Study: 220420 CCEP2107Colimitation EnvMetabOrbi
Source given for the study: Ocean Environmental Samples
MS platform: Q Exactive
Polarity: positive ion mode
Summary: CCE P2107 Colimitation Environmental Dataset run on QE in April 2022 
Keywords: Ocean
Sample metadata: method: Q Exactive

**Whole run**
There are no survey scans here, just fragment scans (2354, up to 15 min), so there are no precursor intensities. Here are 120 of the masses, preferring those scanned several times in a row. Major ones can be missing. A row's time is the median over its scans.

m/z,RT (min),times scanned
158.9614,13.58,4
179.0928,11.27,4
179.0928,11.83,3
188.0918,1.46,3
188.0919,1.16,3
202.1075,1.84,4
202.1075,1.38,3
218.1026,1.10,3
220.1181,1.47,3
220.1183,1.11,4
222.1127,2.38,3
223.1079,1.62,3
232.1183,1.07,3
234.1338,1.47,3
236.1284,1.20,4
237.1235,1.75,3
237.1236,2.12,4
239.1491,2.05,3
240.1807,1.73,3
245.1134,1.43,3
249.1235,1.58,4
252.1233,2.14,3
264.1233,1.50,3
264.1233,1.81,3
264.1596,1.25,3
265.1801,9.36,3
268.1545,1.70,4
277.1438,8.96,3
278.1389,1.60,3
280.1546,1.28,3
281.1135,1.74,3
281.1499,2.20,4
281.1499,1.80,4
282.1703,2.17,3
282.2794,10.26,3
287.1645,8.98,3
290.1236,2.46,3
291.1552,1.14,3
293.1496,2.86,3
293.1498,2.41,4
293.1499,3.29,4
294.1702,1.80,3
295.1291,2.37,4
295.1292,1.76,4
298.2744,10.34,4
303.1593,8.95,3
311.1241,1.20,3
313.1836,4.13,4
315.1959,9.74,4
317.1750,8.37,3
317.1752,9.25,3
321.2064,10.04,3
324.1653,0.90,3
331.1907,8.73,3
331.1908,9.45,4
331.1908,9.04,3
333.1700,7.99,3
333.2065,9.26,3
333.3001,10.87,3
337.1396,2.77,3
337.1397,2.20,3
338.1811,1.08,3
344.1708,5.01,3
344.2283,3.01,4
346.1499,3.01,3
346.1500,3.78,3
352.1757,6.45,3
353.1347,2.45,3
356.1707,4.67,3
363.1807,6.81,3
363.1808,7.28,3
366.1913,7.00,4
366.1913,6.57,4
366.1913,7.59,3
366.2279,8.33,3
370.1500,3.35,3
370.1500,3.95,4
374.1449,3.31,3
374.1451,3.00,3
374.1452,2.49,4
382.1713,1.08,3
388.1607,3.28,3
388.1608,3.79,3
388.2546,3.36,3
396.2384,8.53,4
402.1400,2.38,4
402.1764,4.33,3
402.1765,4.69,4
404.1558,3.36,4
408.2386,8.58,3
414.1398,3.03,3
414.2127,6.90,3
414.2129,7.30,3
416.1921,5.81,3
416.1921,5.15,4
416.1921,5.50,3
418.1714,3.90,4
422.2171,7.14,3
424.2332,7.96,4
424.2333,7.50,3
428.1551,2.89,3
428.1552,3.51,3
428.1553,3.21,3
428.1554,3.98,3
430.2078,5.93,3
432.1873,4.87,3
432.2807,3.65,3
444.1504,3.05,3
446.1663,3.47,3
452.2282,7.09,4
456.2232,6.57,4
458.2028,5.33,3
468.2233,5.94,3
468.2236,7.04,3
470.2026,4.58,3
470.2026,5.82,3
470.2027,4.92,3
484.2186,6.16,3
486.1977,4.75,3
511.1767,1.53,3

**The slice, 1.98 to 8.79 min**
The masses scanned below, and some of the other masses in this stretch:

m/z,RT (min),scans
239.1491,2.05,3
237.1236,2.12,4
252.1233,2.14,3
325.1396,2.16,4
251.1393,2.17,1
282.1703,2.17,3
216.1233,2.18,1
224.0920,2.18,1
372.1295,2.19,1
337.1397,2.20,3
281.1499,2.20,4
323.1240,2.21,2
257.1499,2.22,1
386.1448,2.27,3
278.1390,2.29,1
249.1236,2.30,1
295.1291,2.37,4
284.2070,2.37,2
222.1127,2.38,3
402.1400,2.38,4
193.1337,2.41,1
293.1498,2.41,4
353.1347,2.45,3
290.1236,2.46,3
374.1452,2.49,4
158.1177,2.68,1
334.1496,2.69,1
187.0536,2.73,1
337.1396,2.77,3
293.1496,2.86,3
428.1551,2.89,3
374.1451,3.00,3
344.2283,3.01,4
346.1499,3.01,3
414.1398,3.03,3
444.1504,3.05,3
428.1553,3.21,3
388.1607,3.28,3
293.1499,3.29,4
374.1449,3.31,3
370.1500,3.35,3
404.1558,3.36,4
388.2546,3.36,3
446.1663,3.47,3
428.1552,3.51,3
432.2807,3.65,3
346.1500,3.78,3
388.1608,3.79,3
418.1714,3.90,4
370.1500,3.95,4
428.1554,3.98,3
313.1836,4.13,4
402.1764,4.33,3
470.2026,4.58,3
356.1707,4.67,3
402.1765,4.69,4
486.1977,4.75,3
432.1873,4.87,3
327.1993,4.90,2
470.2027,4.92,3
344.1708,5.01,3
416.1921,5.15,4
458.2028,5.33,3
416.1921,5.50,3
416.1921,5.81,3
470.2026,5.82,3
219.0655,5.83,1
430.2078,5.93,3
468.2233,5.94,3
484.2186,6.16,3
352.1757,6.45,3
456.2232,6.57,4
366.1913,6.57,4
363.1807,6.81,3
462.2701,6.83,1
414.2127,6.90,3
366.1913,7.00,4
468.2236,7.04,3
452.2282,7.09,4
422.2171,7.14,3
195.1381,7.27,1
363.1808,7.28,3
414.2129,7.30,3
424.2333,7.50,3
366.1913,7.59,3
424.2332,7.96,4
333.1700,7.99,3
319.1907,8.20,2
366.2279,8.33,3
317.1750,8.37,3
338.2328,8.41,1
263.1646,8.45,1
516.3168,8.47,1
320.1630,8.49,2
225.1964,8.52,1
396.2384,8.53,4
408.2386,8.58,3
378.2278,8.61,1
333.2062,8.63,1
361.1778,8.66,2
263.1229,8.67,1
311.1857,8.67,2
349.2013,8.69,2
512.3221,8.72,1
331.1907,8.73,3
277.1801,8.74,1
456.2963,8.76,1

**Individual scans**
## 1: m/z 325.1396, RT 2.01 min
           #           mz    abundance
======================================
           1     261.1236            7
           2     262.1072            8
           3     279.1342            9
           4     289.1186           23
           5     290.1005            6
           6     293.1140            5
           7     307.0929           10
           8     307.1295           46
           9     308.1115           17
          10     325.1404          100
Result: Likely formula C15H20N2O6 ([M+H]+, ion C15H21N2O6+). Confidence 0.78.

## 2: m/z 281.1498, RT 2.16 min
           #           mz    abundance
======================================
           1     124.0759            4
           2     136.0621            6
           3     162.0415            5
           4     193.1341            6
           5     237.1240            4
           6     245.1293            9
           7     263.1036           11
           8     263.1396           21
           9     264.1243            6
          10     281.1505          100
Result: The ion is C14H21N2O4+. A better scan would help confirm this. Confidence 0.93.

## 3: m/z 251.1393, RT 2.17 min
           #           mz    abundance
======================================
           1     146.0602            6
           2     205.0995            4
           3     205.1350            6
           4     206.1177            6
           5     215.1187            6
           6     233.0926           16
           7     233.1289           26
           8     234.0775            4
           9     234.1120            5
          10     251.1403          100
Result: Assigned ions: 233.1289 C13H17N2O2+, 215.1187 C13H15N2O+. Likely formula C13H18N2O3 ([M+H]+, ion C13H19N2O3+). Confidence 0.79.

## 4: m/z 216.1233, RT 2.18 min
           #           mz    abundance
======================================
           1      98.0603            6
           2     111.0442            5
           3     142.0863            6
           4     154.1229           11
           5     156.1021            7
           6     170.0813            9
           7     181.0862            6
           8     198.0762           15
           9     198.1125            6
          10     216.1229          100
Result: Likely formula C10H17NO4 ([M+H]+, ion C10H18NO4+). Confidence 0.76.

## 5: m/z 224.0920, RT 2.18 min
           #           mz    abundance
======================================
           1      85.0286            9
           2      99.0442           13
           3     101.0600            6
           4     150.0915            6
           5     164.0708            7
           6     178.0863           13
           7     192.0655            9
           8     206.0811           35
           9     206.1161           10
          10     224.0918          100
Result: Likely formula C11H13NO4 ([M+H]+, ion C11H14NO4+). Confidence 0.77.

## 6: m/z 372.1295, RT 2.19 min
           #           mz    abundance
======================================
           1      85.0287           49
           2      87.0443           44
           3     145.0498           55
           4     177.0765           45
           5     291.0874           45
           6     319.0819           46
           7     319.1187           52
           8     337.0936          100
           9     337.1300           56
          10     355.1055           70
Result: The ion is C16H22NO9+. Confidence 1.00.

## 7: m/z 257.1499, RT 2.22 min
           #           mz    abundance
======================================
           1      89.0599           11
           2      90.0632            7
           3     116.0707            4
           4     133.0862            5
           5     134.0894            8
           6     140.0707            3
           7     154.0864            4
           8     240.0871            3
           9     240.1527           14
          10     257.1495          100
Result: The ion is C12H21N2O4+. A better scan would help confirm this. Confidence 0.94.

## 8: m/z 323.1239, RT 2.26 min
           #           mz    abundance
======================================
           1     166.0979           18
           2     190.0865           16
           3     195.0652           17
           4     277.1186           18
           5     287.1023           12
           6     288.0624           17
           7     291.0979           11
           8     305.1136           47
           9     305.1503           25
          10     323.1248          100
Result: Fragment formulas: 305.1136 C15H17N2O5+, 277.1186 C14H17N2O4+, 195.0652 C10H11O4+. Likely formula C15H18N2O6 ([M+H]+, ion C15H19N2O6+). Confidence 0.83.

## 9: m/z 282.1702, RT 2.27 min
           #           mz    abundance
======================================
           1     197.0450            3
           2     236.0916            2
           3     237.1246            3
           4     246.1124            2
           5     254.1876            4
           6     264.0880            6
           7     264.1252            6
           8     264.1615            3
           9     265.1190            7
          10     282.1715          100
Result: Likely formula C15H23NO4 ([M+H]+, ion C15H24NO4+).

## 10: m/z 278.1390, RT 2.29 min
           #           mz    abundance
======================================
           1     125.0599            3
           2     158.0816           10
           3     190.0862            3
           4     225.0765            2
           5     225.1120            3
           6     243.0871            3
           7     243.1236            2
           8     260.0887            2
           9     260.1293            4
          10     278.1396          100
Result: The ion is C15H20NO4+. A better scan would help confirm this. Confidence 0.95.

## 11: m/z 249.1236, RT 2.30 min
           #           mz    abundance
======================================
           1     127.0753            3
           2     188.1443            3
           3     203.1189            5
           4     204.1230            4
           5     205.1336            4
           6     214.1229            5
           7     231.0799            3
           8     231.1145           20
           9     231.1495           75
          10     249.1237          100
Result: Peaks explained: 205.1336 C12H17N2O+, 203.1189 C12H15N2O+. Ion formula probably C13H17N2O3+.

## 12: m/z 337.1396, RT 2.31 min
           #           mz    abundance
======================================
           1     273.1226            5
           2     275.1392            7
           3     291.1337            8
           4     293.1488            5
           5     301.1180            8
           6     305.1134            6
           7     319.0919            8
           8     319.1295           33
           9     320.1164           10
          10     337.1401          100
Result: Assigned ions: 319.1295 C16H19N2O5+, 301.1180 C16H17N2O4+, 291.1337 C15H19N2O4+. Likely formula C16H20N2O6 ([M+H]+, ion C16H21N2O6+). Confidence 0.77.

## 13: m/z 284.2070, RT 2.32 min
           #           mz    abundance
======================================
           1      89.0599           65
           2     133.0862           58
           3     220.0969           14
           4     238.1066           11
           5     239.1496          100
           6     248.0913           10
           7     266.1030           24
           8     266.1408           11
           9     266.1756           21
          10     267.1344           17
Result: Likely formula C12H26O6 ([M+NH4]+, ion C12H30NO6+). Confidence 0.90. Likely class: Organooxygen compounds.
Possible structures for C12H26O6 [M+NH4]+ (probability): 3,6,9,12,15-Pentaoxaheptadecan-1-ol, CCOCCOCCOCCOCCOCCO (0.41) | not listed (0.59)

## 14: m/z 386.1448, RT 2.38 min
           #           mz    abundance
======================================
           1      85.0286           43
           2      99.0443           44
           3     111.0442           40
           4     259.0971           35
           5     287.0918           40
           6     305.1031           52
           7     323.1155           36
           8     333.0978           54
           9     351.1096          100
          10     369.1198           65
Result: Likely formula C17H20O9 ([M+NH4]+, ion C17H24NO9+). Confidence 0.94.

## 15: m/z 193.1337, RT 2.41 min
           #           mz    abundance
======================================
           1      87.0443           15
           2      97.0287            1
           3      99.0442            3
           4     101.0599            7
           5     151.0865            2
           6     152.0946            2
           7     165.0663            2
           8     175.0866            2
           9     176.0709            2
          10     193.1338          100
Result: Ion formula probably C11H17N2O+.

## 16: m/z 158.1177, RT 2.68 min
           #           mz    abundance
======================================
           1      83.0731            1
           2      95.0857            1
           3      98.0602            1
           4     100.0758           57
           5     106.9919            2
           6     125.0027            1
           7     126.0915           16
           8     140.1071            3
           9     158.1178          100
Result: Peaks explained: 140.1071 C8H14NO+, 126.0915 C7H12NO+, 100.0758 C5H10NO+. The ion is C8H16NO2+. Confidence 0.99.

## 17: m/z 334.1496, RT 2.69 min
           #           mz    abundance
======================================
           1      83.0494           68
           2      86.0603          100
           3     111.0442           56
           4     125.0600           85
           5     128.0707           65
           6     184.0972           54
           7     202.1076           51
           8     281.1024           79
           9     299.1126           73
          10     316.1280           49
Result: The ion is C14H24NO8+. Confidence 0.91.

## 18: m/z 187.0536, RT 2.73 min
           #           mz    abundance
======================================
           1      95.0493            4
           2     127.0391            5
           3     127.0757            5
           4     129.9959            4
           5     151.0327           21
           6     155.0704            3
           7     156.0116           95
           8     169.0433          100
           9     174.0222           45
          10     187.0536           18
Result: Peaks explained: 169.0433 C7H9N2OS+, 156.0116 C6H6NO2S+, 151.0327 C7H7N2S+. Likely formula C7H10N2O2S ([M+H]+, ion C7H11N2O2S+). Confidence 0.98. Likely class: Azoles.
Possible structures for C7H10N2O2S [M+H]+ (probability): 2-(1-hydroxyethyl)-N-methyl-1,3-thiazole-4-carboxamide, CNC(=O)c1csc(C(C)O)n1 (0.47) | not listed (0.53)

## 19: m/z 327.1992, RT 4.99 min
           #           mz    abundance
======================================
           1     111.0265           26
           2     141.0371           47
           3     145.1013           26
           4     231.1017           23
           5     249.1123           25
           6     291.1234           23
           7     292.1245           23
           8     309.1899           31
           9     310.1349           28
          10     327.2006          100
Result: The ion is C18H31O3S+. A better scan would help confirm this. Confidence 0.93.

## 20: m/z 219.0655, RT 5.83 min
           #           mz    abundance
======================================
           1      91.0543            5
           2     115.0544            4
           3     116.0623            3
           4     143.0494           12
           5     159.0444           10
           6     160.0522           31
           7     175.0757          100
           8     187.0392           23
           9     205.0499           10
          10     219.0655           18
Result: Fragments: 187.0392 C11H7O3+, 175.0757 C11H11O2+, 159.0444 C10H7O2+, 143.0494 C10H7O+. The ion is C12H11O4+. Confidence 1.00.

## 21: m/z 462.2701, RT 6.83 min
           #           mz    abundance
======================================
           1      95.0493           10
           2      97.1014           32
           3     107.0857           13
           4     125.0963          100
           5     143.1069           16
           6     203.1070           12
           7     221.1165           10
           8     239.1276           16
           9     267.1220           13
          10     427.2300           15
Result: Fragment formulas: 239.1276 C13H19O4+, 143.1069 C8H15O2+, 125.0963 C8H13O+, 97.1014 C7H13+. Likely formula C22H36O9 ([M+NH4]+, ion C22H40NO9+). Confidence 0.99.

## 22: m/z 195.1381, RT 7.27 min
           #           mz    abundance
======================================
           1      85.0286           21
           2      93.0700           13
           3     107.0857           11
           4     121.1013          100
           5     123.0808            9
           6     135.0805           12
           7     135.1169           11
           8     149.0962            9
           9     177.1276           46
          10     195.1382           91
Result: The ion is C12H19O2+. Confidence 1.00.

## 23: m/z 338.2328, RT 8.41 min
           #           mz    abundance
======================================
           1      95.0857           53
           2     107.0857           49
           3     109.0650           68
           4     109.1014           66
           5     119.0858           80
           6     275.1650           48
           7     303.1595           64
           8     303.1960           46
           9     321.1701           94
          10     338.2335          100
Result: The ion is C19H32NO4+. Confidence 0.99.

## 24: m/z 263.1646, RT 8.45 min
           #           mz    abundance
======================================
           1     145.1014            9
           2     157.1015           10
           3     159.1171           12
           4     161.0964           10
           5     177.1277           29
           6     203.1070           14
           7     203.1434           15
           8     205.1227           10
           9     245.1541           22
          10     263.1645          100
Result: Fragments: 245.1541 C16H21O2+, 203.1434 C14H19O+, 203.1070 C13H15O2+, 177.1277 C12H17O+. Level 3: related to the [M+H-H2O]+ ion of Walleminone, C=C1CC(O)C(O)C(C)C(=O)CC2C1CC2(C)C, with +CO (+27.9949 Da). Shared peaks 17, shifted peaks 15. Ion formula C16H23O3+. The formula is firmer than the structure.

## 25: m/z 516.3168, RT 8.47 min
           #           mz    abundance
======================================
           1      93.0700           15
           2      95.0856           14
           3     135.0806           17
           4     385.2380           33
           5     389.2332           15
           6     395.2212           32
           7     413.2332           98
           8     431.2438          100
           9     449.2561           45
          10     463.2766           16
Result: Peaks explained: 431.2438 C25H35O6+, 413.2332 C25H33O5+, 389.2332 C23H33O5+, 385.2380 C24H33O4+, 95.0856 C7H11+, 93.0700 C7H9+. Likely formula C26H42O9 ([M+NH4]+, ion C26H46NO9+). Confidence 0.99.

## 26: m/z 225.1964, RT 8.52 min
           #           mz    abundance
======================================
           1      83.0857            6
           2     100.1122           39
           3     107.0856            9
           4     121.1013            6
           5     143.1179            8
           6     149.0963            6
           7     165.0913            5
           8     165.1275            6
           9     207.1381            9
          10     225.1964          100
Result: Likely Dicyclohexylurea, O=C(NC1CCCCC1)NC1CCCCC1 (C13H24N2O, [M+H]+). Confidence 0.70.
Possible structures for C13H24N2O [M+H]+ (probability): Dicyclohexylurea, O=C(NC1CCCCC1)NC1CCCCC1 (0.70) | not listed (0.30)

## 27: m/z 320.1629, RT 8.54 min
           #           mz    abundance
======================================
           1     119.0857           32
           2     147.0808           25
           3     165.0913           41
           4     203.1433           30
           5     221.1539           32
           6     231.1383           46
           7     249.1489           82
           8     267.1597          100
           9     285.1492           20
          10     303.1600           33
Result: Ion formula probably C15H27ClNO4+. Confidence 0.75.

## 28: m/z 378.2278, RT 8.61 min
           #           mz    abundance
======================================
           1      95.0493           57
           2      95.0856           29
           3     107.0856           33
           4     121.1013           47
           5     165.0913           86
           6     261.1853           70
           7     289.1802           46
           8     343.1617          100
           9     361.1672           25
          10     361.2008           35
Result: Fragments: 261.1853 C17H25O2+, 165.0913 C10H13O2+. Likely formula C21H28O5 ([M+NH4]+, ion C21H32NO5+). Confidence 0.91.

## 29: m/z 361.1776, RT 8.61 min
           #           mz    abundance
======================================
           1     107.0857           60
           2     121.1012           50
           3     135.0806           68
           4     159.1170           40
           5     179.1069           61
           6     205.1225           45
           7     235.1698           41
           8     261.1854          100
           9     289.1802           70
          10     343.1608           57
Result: Ion formula probably C18H30ClO5+. Another ion of the same compound would help confirm this. Confidence 0.52.

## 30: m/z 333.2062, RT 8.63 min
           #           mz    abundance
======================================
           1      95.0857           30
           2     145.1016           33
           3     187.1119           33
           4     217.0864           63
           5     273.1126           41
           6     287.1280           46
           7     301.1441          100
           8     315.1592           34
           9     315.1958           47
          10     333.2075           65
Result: Likely formula C20H28O4 ([M+H]+, ion C20H29O4+). Confidence 0.84.

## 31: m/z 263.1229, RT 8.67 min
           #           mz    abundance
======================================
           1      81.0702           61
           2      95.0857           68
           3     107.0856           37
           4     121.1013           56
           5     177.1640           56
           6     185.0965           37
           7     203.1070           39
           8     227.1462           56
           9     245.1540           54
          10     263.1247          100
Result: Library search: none. Formula: undetermined. Precursor loses HCl to 227.1462. Low-mass fragments fit 107.0856 C8H11+, 95.0857 C7H11+, 81.0702 C6H9+.

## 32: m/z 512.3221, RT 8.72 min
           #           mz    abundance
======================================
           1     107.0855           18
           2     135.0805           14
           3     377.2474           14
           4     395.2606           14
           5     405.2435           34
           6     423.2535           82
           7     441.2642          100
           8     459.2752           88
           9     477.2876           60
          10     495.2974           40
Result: Likely formula C27H42O8 ([M+NH4]+, ion C27H46NO8+). Confidence 1.00.

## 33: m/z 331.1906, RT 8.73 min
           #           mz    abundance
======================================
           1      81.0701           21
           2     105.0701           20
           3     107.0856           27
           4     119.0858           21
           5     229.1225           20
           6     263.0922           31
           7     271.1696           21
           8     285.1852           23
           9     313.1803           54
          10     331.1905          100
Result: Fragment formulas: 313.1803 C20H25O3+, 285.1852 C19H25O2+, 271.1696 C18H23O2+, 119.0858 C9H11+, 107.0856 C8H11+, 81.0701 C6H9+. The ion is C20H27O4+. Confidence 1.00.

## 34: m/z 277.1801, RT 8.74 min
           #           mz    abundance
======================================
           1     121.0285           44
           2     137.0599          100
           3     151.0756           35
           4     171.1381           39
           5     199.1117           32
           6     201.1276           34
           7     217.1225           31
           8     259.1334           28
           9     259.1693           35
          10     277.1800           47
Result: Peaks explained: 171.1381 C10H19O2+, 151.0756 C9H11O2+, 137.0599 C8H9O2+, 121.0285 C7H5O2+. The ion is C17H25O3+. Confidence 1.00.

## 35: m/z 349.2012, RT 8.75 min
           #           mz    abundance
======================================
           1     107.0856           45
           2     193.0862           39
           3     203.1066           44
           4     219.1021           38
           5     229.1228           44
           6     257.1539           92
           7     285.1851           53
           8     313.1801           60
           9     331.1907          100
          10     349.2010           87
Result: Likely formula C20H28O5 ([M+H]+, ion C20H29O5+). Confidence 0.81.

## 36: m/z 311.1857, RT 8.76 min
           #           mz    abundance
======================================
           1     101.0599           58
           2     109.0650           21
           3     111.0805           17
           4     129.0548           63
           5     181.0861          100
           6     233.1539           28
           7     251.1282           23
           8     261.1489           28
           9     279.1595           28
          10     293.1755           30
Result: The ion is C17H27O5+. Confidence 0.99.

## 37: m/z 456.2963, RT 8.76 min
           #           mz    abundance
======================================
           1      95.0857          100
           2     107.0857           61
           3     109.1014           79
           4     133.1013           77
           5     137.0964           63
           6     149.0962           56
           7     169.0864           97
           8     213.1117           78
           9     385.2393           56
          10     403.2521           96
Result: Fragments: 213.1117 C11H17O4+, 169.0864 C9H13O3+, 137.0964 C9H13O+, 109.1014 C8H13+, 107.0857 C8H11+, 95.0857 C7H11+. Likely formula C24H38O7 ([M+NH4]+, ion C24H42NO7+). Confidence 0.97.

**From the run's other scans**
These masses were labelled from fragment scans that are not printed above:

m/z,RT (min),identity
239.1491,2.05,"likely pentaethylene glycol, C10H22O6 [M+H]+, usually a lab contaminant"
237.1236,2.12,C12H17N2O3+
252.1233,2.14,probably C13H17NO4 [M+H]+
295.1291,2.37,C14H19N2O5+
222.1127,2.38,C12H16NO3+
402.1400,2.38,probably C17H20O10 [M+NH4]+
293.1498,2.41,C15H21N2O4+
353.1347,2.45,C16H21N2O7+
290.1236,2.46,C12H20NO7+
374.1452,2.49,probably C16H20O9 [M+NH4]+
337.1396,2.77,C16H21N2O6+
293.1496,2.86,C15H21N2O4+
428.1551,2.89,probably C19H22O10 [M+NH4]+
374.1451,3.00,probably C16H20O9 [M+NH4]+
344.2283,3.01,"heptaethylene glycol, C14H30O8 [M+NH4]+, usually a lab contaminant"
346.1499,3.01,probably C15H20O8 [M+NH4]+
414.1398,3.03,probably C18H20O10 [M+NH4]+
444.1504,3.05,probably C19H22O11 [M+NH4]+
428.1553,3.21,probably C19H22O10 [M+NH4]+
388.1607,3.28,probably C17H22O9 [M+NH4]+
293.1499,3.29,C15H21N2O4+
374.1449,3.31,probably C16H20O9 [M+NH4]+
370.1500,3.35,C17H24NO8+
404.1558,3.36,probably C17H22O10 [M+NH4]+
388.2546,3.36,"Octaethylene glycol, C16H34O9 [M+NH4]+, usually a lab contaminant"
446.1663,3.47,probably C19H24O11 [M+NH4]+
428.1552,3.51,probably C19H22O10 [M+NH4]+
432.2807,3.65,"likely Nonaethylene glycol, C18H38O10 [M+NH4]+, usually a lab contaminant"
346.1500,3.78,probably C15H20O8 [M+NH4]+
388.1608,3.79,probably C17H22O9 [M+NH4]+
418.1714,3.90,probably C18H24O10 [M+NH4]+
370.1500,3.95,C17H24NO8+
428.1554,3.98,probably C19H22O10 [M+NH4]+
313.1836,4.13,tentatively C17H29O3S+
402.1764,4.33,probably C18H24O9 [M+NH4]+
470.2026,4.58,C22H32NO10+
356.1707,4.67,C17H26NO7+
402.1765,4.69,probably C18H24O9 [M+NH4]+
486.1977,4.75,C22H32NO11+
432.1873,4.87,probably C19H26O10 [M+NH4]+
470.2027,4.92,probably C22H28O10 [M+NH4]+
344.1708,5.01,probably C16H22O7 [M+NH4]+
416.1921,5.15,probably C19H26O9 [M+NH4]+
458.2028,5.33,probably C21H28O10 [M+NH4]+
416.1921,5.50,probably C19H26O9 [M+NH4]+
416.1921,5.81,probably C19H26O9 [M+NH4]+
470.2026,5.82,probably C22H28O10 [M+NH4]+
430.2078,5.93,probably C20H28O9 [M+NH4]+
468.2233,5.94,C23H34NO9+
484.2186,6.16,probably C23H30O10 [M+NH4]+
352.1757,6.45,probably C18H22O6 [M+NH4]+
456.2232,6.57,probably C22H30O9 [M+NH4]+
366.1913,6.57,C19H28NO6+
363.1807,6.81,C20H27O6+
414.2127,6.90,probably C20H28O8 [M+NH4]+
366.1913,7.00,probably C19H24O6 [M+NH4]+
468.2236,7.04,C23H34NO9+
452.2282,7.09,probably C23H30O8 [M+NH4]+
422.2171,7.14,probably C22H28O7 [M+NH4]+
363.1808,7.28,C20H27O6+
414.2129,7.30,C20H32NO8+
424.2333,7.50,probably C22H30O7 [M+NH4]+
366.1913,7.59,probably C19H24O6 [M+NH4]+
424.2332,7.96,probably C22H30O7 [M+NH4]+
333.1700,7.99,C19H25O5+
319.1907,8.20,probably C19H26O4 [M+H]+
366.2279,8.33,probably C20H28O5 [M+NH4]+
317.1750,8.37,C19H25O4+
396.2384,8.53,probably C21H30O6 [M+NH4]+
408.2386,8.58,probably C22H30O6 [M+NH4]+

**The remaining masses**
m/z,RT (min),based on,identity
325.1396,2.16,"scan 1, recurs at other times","probably C15H20N2O6 [M+H]+ (perhaps background, or a peak's tail)"
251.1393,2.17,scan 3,probably C13H18N2O3 [M+H]+
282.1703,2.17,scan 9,probably C15H23NO4 [M+H]+
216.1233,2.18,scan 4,probably C10H17NO4 [M+H]+
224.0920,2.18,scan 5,probably C11H13NO4 [M+H]+
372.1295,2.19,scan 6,C16H22NO9+
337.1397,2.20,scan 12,probably C16H20N2O6 [M+H]+
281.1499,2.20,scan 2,probably C14H21N2O4+
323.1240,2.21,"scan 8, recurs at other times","probably C15H18N2O6 [M+H]+ (perhaps background, or a peak's tail)"
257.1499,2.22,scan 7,probably C12H21N2O4+
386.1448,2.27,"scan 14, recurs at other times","probably C17H20O9 [M+NH4]+ (perhaps background, or a peak's tail)"
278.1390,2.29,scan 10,probably C15H20NO4+
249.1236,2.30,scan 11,tentatively C13H17N2O3+
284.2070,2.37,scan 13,probably C12H26O6 [M+NH4]+
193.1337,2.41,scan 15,tentatively C11H17N2O+
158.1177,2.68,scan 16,C8H16NO2+
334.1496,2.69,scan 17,C14H24NO8+
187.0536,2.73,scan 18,probably C7H10N2O2S [M+H]+
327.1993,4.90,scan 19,probably C18H31O3S+
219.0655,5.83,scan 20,C12H11O4+
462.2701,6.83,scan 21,probably C22H36O9 [M+NH4]+
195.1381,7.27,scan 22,C12H19O2+
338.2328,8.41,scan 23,C19H32NO4+
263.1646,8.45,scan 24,C16H23O3+
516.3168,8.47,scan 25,probably C26H42O9 [M+NH4]+
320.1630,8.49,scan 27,tentatively C15H27ClNO4+
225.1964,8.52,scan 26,"likely Dicyclohexylurea, C13H24N2O [M+H]+, usually a lab contaminant"
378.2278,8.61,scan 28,probably C21H28O5 [M+NH4]+
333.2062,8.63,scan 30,probably C20H28O4 [M+H]+
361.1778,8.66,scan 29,tentatively C18H30ClO5+
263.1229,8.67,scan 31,no label
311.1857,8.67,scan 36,C17H27O5+
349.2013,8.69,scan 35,probably C20H28O5 [M+H]+
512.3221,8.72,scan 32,probably C27H42O8 [M+NH4]+
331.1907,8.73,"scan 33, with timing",probably [M+H-H2O]+ of the molecule that gives 349.2013 (C20H28O5)
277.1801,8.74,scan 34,C17H25O3+
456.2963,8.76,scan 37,probably C24H38O7 [M+NH4]+

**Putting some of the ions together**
- At 8.69 min, 2 masses probably come from one molecule, C20H28O5: 349.2013 [M+H]+ and 331.1907 [M+H-H2O]+.